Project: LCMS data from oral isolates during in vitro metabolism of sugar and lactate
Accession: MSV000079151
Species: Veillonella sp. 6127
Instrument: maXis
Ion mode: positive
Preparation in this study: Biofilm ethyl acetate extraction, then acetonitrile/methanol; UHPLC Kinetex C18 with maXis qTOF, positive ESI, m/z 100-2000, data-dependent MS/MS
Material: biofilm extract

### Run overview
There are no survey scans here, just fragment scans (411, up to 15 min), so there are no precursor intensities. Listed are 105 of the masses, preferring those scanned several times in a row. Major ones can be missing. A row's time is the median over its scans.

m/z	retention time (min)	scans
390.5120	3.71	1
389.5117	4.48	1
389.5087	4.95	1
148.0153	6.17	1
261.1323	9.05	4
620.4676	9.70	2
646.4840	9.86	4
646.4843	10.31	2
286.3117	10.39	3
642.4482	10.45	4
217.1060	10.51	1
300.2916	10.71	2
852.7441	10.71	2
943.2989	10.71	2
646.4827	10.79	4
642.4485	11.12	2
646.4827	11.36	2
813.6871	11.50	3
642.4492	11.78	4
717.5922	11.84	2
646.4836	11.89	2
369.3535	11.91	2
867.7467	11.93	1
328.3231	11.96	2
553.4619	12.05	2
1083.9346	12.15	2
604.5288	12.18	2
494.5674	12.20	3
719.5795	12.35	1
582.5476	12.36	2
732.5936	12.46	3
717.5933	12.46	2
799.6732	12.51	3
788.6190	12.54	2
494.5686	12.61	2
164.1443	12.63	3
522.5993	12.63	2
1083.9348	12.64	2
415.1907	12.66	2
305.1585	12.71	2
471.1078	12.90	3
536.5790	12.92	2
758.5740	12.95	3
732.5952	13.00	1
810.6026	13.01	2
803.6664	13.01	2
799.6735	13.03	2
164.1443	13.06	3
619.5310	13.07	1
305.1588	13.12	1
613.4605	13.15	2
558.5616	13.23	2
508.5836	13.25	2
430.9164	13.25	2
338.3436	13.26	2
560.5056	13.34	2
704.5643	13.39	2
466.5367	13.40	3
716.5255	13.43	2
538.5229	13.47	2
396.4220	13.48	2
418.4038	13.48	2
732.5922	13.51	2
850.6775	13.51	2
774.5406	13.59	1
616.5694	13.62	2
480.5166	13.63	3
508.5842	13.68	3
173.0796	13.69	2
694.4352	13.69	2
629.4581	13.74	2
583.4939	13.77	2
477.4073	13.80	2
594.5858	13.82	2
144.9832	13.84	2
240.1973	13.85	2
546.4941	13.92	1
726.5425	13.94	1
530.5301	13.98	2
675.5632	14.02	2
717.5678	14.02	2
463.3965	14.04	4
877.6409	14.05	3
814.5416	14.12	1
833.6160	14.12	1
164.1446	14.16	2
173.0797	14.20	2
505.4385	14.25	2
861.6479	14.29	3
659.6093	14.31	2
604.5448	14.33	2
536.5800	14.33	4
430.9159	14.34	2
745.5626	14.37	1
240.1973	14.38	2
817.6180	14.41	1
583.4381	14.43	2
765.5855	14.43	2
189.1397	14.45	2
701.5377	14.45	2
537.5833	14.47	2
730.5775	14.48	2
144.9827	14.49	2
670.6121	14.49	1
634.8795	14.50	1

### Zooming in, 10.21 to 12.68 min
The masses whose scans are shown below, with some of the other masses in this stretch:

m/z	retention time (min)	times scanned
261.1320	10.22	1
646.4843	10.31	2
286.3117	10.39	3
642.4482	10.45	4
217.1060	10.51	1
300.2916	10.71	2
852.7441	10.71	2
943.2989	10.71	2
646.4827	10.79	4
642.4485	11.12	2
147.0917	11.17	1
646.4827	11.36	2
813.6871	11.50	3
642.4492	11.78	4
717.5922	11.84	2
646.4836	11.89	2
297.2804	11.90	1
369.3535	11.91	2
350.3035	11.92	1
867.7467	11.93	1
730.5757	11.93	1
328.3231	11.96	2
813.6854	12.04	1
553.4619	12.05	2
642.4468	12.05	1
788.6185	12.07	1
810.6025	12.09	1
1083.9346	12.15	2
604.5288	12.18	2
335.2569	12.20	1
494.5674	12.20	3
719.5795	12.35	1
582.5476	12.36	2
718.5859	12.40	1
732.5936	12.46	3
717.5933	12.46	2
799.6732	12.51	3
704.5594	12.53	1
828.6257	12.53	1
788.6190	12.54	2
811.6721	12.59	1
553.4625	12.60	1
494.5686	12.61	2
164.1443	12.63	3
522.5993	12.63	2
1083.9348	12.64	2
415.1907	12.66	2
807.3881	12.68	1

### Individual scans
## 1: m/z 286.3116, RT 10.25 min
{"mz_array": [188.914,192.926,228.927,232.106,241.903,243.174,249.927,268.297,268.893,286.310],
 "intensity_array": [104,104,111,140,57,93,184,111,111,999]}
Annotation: Tentative composition C18H40NO+. This scan alone may not settle the call.

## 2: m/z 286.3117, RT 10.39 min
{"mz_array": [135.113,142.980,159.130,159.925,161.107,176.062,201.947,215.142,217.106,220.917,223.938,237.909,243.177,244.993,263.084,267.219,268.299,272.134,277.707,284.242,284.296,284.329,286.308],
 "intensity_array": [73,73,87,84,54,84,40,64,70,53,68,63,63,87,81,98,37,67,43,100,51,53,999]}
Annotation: Tentative composition C18H40NO+. This scan alone may not settle the call.

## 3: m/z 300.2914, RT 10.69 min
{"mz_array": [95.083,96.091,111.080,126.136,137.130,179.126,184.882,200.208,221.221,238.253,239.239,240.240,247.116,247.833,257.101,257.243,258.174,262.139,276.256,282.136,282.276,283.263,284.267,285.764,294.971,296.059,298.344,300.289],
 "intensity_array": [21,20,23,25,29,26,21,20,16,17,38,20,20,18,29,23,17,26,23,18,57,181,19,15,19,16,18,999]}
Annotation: Peaks explained: 283.263 C18H35O2+, 282.276 C18H36NO+. Likely formula C18H37NO2 ([M+H]+, ion C18H38NO2+).

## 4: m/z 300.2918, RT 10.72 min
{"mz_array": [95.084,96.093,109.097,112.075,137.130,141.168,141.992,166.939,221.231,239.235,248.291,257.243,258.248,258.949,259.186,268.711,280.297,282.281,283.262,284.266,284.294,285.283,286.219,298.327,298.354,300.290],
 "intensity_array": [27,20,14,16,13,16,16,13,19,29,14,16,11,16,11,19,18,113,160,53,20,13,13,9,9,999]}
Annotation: Fragments: 283.262 C18H35O2+, 282.281 C18H36NO+, 239.235 C16H31O+, 95.084 C7H11+. [M+H]+ of C18H37NO2; a weak lead is Palmitoylethanolamide, CCCCCCCCCCCCCCCC(=O)NCCO or something close to it.
Ranked candidates for C18H37NO2 [M+H]+:
- Palmitoylethanolamide, CCCCCCCCCCCCCCCC(=O)NCCO, p=16%
- N-(3-hydroxypropyl)pentadecanamide, CCCCCCCCCCCCCCC(=O)NCCCO, p=4%
- not listed, p=80%

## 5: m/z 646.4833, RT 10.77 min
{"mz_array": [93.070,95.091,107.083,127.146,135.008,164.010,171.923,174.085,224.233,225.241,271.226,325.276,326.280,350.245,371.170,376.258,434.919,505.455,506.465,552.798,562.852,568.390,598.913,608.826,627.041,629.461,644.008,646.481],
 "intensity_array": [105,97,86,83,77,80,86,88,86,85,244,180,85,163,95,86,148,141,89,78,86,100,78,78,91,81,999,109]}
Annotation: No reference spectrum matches. No confident formula. Neutral losses: C2H8NO4P to 505.455. Low-mass fragments fit 174.085 C6H12N3O3+, 127.146 C9H19+.

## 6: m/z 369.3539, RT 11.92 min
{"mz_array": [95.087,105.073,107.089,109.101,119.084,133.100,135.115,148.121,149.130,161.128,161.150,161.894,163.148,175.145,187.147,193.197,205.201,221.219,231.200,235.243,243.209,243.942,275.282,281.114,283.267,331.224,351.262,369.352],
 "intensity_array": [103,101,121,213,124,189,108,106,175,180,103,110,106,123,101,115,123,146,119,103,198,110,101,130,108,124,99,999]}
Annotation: Composition C27H45+; not identified further. This scan alone may not settle the call.

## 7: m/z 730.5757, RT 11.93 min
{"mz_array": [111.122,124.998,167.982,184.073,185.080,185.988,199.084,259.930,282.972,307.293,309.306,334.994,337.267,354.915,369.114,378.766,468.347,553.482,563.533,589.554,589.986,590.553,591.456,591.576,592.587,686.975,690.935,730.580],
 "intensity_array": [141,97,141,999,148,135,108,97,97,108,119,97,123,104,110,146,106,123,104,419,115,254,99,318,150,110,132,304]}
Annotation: Fragments: 589.554 C39H73O3+, 184.073 C5H15NO4P+. Tentative composition C41H81NO7P+.

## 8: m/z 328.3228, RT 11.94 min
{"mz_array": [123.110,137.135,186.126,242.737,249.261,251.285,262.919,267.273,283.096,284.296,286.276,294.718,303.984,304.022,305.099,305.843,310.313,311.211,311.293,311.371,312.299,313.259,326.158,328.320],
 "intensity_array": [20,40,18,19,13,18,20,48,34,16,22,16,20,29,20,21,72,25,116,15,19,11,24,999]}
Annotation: Assigned product ions: 311.293 C20H39O2+, 310.313 C20H40NO+, 286.276 C17H36NO2+, 284.296 C18H38NO+. [M+H]+ of C20H41NO2; a weak lead is NAE 18:0, CCCCCCCCCCCCCCCCCC(=O)NCCO or something close to it.

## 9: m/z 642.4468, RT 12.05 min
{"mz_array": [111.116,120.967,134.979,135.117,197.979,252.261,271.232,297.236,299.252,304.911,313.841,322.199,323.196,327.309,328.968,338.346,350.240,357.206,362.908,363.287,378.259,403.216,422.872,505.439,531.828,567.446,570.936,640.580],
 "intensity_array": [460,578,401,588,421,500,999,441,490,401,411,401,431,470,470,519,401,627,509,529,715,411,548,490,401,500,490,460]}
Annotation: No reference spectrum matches. No confident formula. Low-mass fragments fit 135.117 C10H15+, 111.116 C8H15+.

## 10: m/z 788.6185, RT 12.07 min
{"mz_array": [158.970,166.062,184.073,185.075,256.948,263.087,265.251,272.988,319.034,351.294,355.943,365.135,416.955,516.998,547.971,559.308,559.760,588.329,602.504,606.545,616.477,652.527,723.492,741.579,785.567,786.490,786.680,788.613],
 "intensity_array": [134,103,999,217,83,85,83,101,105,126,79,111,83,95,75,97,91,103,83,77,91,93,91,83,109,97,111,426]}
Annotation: Assigned ions: 741.579 C43H82O7P+, 606.545 C38H72NO4+, 265.251 C18H33O+, 166.062 C5H13NO3P+, 158.970 CH4O7P+. PC 36:1, C44H86NO8P, [M+H]+; phosphatidylcholine by its class-specific fragments. Only the total of carbons and double bonds is known.

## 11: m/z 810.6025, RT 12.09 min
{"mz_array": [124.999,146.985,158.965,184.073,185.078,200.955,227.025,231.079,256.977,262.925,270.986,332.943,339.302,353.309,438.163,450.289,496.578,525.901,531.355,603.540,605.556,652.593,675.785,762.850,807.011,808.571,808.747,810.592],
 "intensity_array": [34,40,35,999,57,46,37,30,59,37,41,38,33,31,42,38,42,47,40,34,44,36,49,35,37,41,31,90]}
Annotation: Appears at about the same time as scan 10, and the two masses fit one molecule, C44H86NO8P, as [M+H]+ there and [M+Na]+ here. Without that clue: Probably PC 38:4, C46H84NO8P, as [M+H]+.

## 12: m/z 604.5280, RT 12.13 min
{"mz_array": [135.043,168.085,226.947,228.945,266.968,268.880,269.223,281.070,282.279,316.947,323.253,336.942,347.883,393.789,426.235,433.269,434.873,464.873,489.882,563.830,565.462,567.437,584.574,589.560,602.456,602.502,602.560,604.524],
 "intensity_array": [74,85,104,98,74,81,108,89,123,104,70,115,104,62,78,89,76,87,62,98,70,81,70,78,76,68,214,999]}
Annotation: Tentative composition C36H71NNaO4+. Another ion of the same compound would help confirm this.

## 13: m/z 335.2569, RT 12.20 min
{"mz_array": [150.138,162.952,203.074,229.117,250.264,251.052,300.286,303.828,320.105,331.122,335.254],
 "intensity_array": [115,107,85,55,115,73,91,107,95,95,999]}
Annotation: Tentative composition C19H36NaO3+. Another ion of the same compound would help confirm this.

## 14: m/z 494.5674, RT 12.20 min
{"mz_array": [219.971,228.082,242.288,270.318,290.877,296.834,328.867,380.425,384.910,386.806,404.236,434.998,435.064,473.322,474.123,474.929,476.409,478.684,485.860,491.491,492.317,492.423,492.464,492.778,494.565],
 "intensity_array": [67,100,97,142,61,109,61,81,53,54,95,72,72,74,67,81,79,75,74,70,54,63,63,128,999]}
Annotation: Tentative composition C34H72N+. This scan alone may not settle the call.

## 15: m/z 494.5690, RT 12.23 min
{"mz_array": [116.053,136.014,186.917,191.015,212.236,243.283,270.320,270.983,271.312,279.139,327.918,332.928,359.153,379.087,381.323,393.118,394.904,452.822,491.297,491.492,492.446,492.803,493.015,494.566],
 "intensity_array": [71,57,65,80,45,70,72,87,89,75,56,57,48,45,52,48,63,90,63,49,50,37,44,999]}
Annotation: Tentative composition C34H72N+. This scan alone may not settle the call.

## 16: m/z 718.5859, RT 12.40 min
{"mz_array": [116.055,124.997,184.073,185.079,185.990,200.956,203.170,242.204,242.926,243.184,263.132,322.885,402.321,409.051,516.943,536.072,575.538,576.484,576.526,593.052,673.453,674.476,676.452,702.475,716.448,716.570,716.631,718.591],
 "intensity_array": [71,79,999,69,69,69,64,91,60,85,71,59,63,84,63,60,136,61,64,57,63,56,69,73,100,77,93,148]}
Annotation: Tentative composition C40H81NO7P+. This scan alone may not settle the call.

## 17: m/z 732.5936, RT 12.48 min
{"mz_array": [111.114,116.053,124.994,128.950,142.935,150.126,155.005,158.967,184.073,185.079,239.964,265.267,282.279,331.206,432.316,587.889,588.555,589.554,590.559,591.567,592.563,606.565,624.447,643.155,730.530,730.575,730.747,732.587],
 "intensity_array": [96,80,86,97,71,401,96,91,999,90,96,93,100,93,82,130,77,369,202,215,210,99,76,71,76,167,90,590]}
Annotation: Assigned ions: 589.554 C39H73O3+, 184.073 C5H15NO4P+, 150.126 C10H16N+. Tentative composition C41H83NO7P+.

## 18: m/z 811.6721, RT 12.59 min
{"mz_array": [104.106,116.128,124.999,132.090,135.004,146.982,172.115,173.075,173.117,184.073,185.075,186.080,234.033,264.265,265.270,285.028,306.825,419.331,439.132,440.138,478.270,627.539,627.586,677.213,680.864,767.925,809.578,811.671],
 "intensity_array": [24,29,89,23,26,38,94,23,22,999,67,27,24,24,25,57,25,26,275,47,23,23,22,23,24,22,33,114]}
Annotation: Probably SM 42:3;O2, C47H91N2O6P, as [M+H]+.

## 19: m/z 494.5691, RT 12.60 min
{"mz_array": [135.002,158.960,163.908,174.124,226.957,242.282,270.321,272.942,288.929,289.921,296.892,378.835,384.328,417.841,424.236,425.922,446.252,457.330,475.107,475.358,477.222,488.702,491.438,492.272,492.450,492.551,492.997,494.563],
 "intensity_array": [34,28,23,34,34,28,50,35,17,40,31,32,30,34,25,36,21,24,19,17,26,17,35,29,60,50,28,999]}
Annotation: Tentative composition C34H72N+. This scan alone may not settle the call.

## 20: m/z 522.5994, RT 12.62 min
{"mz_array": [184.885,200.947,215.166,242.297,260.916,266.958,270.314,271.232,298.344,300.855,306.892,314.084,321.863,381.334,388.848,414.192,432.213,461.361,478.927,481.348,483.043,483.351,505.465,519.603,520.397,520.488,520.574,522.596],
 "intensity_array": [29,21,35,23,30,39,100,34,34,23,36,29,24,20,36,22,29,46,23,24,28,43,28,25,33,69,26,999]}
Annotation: Peaks explained: 298.344 C20H44N+, 270.314 C18H40N+. Tentative composition C36H76N+.

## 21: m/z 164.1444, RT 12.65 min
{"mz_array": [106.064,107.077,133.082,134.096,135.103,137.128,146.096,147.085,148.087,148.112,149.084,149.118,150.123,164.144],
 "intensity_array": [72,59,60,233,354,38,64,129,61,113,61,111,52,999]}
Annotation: Peaks explained: 148.112 C10H14N+, 134.096 C9H12N+, 106.064 C7H8N+. Likely formula C11H17N ([M+H]+, ion C11H18N+).

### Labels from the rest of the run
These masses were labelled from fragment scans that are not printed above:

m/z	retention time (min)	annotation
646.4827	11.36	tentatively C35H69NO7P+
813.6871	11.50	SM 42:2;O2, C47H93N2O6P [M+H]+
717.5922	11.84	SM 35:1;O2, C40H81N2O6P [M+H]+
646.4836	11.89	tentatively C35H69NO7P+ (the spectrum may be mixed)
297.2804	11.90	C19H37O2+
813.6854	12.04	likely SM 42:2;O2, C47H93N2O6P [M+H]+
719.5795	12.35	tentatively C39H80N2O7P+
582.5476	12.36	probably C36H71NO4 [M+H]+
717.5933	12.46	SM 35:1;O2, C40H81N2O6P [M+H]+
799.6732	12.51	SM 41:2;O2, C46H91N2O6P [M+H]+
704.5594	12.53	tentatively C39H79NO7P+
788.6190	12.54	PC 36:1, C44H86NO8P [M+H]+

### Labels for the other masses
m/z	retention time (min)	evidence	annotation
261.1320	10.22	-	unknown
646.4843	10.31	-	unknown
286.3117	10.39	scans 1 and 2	tentatively C18H40NO+
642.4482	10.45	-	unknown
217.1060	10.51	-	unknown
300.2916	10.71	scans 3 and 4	tentatively Palmitoylethanolamide or an isomer, C18H37NO2 [M+H]+
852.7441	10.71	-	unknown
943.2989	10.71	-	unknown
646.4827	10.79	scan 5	unknown
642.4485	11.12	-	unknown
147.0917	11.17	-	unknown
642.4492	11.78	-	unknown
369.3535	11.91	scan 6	probably C27H45+
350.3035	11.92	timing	probably [M+Na]+ of the molecule that gives 328.3231 (tentatively NAE 18:0 or an isomer)
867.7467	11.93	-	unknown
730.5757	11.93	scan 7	tentatively C41H81NO7P+
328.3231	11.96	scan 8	tentatively NAE 18:0 or an isomer, C20H41NO2 [M+H]+
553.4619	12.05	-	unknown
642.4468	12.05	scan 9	unknown
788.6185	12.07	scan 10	PC 36:1, C44H86NO8P [M+H]+
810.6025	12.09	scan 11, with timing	likely PC 38:4, C46H84NO8P [M+H]+, though it may just be [M+Na]+ of the molecule that gives 788.6185 (PC 36:1)
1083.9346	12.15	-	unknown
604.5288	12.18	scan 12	tentatively C36H71NNaO4+
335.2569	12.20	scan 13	tentatively C19H36NaO3+
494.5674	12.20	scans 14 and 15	tentatively C34H72N+
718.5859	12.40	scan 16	tentatively C40H81NO7P+
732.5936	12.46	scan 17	tentatively C41H83NO7P+
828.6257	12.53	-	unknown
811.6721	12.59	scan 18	likely SM 42:3;O2, C47H91N2O6P [M+H]+
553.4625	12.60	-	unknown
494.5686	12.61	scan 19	tentatively C34H72N+
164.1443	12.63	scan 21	probably C11H17N [M+H]+
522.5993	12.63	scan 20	tentatively C36H76N+
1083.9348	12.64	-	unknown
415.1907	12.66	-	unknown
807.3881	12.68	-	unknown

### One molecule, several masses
- At 11.96 min, 2 masses probably come from one molecule, tentatively NAE 18:0 or an isomer (C20H41NO2): 328.3231 [M+H]+ and 350.3035 [M+Na]+.